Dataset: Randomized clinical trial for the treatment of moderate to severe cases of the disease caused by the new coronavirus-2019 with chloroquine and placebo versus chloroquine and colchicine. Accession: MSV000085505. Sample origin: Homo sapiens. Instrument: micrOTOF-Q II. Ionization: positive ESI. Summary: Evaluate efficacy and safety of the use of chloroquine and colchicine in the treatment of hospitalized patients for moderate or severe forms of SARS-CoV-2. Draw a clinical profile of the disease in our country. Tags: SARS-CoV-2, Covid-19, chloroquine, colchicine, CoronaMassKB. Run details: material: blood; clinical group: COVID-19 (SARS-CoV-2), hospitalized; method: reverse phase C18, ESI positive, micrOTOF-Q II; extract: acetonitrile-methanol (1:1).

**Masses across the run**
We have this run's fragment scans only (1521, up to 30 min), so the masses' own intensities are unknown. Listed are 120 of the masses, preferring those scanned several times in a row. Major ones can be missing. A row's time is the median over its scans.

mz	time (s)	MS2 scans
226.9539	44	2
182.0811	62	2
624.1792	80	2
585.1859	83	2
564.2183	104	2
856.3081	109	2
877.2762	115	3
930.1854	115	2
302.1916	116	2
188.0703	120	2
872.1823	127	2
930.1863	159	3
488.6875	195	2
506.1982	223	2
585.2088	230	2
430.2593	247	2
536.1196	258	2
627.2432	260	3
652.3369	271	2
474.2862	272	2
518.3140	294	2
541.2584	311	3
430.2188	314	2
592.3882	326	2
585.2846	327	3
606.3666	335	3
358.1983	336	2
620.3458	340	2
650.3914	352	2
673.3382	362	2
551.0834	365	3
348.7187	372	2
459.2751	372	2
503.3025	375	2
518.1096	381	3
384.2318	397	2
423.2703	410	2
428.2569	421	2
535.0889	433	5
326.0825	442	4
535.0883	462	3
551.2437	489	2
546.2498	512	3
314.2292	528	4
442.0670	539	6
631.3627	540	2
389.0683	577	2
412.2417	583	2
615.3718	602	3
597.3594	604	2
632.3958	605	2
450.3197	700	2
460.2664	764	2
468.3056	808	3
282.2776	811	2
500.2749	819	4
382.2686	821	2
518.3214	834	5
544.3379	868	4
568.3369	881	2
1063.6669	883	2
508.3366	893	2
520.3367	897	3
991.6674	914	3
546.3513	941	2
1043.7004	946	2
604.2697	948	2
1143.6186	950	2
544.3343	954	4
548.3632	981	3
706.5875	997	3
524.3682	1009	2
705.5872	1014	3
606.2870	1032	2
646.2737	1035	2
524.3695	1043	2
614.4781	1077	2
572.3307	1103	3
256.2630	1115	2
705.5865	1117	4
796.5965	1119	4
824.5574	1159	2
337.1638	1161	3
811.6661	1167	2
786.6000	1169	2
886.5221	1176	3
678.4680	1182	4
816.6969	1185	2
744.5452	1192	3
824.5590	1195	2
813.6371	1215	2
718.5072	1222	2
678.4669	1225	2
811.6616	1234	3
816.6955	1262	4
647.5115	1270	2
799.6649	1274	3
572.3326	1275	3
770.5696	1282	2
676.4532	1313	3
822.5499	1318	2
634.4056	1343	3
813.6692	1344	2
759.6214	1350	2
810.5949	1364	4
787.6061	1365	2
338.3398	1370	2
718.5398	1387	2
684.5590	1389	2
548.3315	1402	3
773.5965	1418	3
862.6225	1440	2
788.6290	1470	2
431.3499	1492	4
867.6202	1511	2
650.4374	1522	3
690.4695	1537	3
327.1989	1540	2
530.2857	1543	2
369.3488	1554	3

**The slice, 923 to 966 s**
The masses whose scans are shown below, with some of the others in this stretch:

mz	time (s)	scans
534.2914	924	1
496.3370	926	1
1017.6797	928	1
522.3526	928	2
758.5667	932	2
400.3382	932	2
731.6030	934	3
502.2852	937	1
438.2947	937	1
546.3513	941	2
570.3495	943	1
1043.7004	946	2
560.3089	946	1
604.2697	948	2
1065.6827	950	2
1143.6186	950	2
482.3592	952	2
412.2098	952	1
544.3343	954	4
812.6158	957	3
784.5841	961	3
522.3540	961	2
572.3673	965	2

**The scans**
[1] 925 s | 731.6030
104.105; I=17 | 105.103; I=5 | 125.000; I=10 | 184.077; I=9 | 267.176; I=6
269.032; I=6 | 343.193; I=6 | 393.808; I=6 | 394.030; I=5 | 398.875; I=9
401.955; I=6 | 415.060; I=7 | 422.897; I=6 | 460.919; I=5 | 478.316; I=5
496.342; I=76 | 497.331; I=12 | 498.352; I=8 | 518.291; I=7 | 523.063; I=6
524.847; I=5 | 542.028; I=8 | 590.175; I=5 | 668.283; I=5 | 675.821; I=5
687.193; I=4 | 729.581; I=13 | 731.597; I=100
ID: Best ion formula, uncertain: C41H84N2O6P+. Much of the strong signal is not assigned to this ion.

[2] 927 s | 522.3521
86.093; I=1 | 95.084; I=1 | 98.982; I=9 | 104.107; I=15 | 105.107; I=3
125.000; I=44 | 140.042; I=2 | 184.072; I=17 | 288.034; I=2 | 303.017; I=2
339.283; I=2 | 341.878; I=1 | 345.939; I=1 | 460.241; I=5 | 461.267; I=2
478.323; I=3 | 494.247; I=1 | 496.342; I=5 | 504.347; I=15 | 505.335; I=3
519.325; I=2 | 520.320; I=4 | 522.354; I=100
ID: Fragments are those of a lysophosphatidylcholine. Mass fits LPC 18:1, C26H52NO7P, as [M+H]+.
Fragment ions: 522.354: C26H53NO7P+ precursor | 504.347: C26H51NO6P+ loss of H2O | 496.342: C24H51NO7P+ loss of C2H2 | 478.323: C24H49NO6P+ loss of C2H4O | 184.072: C5H15NO4P+ | 125.000: C2H6O4P+ | 104.107: C5H14NO+

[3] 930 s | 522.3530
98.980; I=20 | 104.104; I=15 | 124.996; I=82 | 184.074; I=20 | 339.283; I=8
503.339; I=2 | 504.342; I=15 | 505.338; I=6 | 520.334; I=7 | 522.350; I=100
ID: Composition C26H53NO7P+; not identified further.

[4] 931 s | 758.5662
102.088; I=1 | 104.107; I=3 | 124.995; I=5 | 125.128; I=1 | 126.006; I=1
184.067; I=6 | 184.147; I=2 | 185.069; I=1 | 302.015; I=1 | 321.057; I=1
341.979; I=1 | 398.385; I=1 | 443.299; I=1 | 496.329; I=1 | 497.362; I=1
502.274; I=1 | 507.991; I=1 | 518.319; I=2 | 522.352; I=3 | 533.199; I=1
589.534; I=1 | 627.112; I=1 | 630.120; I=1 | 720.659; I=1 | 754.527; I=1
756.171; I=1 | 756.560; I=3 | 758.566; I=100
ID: Best ion formula, uncertain: C42H81NO8P+.

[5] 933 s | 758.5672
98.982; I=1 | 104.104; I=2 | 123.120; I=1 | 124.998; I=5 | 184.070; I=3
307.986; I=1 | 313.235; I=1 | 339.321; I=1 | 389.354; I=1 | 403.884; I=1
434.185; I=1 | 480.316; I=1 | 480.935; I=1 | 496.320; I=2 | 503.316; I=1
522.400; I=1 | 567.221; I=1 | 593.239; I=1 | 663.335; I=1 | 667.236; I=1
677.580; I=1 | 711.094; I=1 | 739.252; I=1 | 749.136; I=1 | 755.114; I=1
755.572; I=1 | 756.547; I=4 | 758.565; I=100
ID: PC 34:2, C42H80NO8P, [M+H]+; phosphatidylcholine by its class-specific fragments.
Fragment ions: 758.565: C42H81NO8P+ precursor | 503.316: C26H48O7P+ | 313.235: C18H33O4+ | 124.998: C2H6O4P+

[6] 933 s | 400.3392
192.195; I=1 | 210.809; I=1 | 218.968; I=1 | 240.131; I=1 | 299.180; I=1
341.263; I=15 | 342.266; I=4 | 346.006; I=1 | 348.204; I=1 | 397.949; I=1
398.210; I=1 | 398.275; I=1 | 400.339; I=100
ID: Best ion formula, uncertain: C23H46NO4+.

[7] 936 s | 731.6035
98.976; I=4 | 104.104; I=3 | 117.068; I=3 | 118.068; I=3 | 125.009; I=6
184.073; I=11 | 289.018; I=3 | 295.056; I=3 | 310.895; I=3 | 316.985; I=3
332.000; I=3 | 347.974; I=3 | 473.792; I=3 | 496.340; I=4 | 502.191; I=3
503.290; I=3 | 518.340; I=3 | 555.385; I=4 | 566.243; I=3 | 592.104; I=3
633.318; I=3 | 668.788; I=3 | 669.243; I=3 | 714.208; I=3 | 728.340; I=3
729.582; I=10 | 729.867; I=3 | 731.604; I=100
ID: Lipid: SM 36:1;O2 (C41H83N2O6P, [M+H]+).
Fragment ions: 731.604: C41H84N2O6P+ precursor | 184.073: C5H15NO4P+ | 117.068: C9H9+

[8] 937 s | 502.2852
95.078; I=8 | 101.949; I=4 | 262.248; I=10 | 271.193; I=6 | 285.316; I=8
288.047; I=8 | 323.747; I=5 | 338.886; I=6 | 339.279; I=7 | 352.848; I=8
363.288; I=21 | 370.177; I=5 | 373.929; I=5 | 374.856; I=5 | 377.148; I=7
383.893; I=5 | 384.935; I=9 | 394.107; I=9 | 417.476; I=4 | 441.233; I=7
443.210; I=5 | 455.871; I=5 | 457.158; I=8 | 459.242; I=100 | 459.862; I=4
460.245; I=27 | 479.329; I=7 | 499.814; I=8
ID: A weak lead: LPE 18:1, C23H46NO7P, [M+Na]+. Confidence 0.64.
Fragment ions: 459.242: C21H41NaO7P+ loss of C2H5N | 441.233: C21H39NaO6P+ loss of C2H7NO | 370.177: C16H30NNaO5P+ | 285.316: C19H41O+ | 262.248: C16H33NNa+

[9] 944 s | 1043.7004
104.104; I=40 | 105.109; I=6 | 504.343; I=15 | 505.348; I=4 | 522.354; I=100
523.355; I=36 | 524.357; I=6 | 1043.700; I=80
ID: Composition C52H105N2O14P2+; not identified further. Much of the strong signal is not assigned to this ion.

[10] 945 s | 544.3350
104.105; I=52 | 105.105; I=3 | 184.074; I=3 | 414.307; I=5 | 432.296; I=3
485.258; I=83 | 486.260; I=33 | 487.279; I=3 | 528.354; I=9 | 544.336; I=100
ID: Likely formula C26H52NO7P ([M+Na]+, ion C26H52NNaO7P+). Confidence 0.81.
Fragment ions: 544.336: C26H52NNaO7P+ precursor | 485.258: C23H43NaO7P+ loss of C3H9N | 414.307: C21H46NNaO3P+

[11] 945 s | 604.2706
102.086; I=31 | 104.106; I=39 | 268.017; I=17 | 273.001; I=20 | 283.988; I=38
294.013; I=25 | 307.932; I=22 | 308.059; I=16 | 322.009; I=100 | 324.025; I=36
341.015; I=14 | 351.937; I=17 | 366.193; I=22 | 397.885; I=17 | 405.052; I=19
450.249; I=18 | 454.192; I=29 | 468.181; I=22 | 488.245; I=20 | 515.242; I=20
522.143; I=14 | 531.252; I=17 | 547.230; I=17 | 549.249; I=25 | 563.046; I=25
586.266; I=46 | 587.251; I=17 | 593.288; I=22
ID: Small ions: 104.106 C5H14NO+.

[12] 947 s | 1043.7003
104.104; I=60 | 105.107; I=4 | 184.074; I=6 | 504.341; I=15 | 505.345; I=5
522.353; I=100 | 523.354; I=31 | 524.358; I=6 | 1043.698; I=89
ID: Composition C52H105N2O14P2+; not identified further. Much of the strong signal is not assigned to this ion.

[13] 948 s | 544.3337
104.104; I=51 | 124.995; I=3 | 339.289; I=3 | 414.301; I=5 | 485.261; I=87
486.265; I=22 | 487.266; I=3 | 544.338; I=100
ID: Likely formula C26H52NO7P ([M+Na]+, ion C26H52NNaO7P+). Confidence 0.82. Class: Glycerophospholipids.
Fragment ions: 544.338: C26H52NNaO7P+ precursor | 485.261: C23H43NaO7P+ loss of C3H9N

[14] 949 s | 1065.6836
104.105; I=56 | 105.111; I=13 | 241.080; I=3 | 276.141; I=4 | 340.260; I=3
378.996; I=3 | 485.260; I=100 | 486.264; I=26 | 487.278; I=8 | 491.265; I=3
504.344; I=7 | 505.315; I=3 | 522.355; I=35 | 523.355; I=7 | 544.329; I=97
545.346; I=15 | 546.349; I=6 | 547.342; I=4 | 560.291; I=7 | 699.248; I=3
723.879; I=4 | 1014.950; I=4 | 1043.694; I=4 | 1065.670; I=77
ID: Appears at about the same time as scan 10, and the two masses fit one molecule, C26H52NO7P, as [M+Na]+ there and [2M+Na]+ here. The ion is then C52H104N2NaO14P2+.

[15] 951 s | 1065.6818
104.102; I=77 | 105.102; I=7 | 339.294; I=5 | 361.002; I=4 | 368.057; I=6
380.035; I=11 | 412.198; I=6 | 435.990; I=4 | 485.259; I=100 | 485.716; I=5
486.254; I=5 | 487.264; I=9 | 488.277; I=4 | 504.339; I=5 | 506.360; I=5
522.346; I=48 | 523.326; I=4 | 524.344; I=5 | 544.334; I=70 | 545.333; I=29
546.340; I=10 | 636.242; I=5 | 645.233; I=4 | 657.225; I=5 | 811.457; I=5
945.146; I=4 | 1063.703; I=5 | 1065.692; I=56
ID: Elutes with scan 10, and the two masses fit one molecule, C26H52NO7P, as [M+Na]+ there and [2M+Na]+ here. The ion is then C52H104N2NaO14P2+.

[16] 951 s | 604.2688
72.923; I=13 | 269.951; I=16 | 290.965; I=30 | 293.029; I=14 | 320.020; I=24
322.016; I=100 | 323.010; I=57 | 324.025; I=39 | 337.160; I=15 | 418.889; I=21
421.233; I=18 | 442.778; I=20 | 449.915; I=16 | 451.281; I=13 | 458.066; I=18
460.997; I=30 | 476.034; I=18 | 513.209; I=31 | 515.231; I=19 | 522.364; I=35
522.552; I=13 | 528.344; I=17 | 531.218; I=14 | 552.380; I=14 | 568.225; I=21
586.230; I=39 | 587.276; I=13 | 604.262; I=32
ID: Precursor loses C3H9NO2 to 513.209.

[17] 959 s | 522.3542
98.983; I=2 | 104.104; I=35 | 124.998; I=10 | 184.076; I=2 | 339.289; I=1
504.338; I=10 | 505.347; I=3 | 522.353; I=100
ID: Composition C26H53NO7P+; not identified further.

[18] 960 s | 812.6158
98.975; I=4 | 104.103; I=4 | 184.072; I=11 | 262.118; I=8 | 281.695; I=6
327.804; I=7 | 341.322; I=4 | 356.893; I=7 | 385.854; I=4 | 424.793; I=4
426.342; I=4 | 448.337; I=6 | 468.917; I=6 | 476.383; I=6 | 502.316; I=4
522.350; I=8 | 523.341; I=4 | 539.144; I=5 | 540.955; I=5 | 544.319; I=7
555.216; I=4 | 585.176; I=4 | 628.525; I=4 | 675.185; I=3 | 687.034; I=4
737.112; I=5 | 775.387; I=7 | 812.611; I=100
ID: Lipid: PC 38:3 (C46H86NO8P, [M+H]+).
Fragment ions: 812.611: C46H87NO8P+ precursor | 628.525: C40H70NO4+ | 523.341: C26H52O8P+ | 522.350: C26H53NO7P+ | 476.383: C26H55NO4P+ | 341.322: C25H41+ | 262.118: C11H21NO4P+ | 184.072: C5H15NO4P+

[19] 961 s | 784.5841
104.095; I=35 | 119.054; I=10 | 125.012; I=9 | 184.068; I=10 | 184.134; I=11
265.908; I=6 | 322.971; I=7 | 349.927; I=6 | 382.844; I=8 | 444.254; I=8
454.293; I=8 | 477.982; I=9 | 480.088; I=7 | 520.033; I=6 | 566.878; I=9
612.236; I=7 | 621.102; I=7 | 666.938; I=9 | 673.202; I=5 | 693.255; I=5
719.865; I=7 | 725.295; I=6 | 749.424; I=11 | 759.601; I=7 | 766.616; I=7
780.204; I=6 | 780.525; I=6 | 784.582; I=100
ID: Best ion formula, uncertain: C44H83NO8P+.

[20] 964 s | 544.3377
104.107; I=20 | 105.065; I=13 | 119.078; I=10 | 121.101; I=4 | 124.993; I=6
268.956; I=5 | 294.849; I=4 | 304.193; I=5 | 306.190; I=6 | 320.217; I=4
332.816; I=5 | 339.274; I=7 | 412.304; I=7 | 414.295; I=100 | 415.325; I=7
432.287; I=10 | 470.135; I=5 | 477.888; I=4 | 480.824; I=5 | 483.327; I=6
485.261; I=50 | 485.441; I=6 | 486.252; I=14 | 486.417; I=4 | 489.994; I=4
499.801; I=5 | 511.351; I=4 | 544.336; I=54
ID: A weak lead: LPC 18:1, C26H52NO7P, [M+Na]+. Another ion of the same compound would help confirm this. Confidence 0.55.
Fragment ions: 544.336: C26H52NNaO7P+ precursor | 485.261: C23H43NaO7P+ loss of C3H9N | 415.325: C22H49NaO3P+ | 320.217: C17H31NNaO3+ | 121.101: C9H13+ | 104.107: C5H14NO+

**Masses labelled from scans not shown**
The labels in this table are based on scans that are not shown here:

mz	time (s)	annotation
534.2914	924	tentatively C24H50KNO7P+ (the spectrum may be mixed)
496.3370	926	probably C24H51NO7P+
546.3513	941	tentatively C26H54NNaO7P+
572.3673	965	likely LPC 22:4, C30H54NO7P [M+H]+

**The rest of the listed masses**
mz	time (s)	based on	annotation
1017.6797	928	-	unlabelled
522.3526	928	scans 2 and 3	LPC 18:1, C26H52NO7P [M+H]+
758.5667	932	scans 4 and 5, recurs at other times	PC 34:2, C42H80NO8P [M+H]+ (perhaps background, or a peak's tail)
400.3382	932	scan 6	tentatively C23H46NO4+
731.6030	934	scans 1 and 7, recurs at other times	SM 36:1;O2, C41H83N2O6P [M+H]+ (perhaps background, or a peak's tail)
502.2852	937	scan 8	tentatively LPE 18:1, C23H46NO7P [M+Na]+
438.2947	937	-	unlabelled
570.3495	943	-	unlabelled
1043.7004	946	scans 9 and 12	probably C52H105N2O14P2+ (the spectrum may be mixed)
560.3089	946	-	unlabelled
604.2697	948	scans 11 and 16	unlabelled
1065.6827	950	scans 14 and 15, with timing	probably [2M+Na]+ of the molecule that gives 544.3343 (tentatively LPC 18:1)
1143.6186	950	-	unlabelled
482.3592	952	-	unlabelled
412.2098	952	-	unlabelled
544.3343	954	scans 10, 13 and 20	tentatively LPC 18:1, C26H52NO7P [M+Na]+
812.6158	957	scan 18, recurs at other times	PC 38:3, C46H86NO8P [M+H]+ (perhaps background, or a peak's tail)
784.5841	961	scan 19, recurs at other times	tentatively C44H83NO8P+ (perhaps background, or a peak's tail)
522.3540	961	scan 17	probably C26H53NO7P+

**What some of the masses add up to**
- At 954 s, 2 masses probably come from one molecule, tentatively LPC 18:1 (C26H52NO7P): 544.3343 [M+Na]+ and 1065.6827 [2M+Na]+.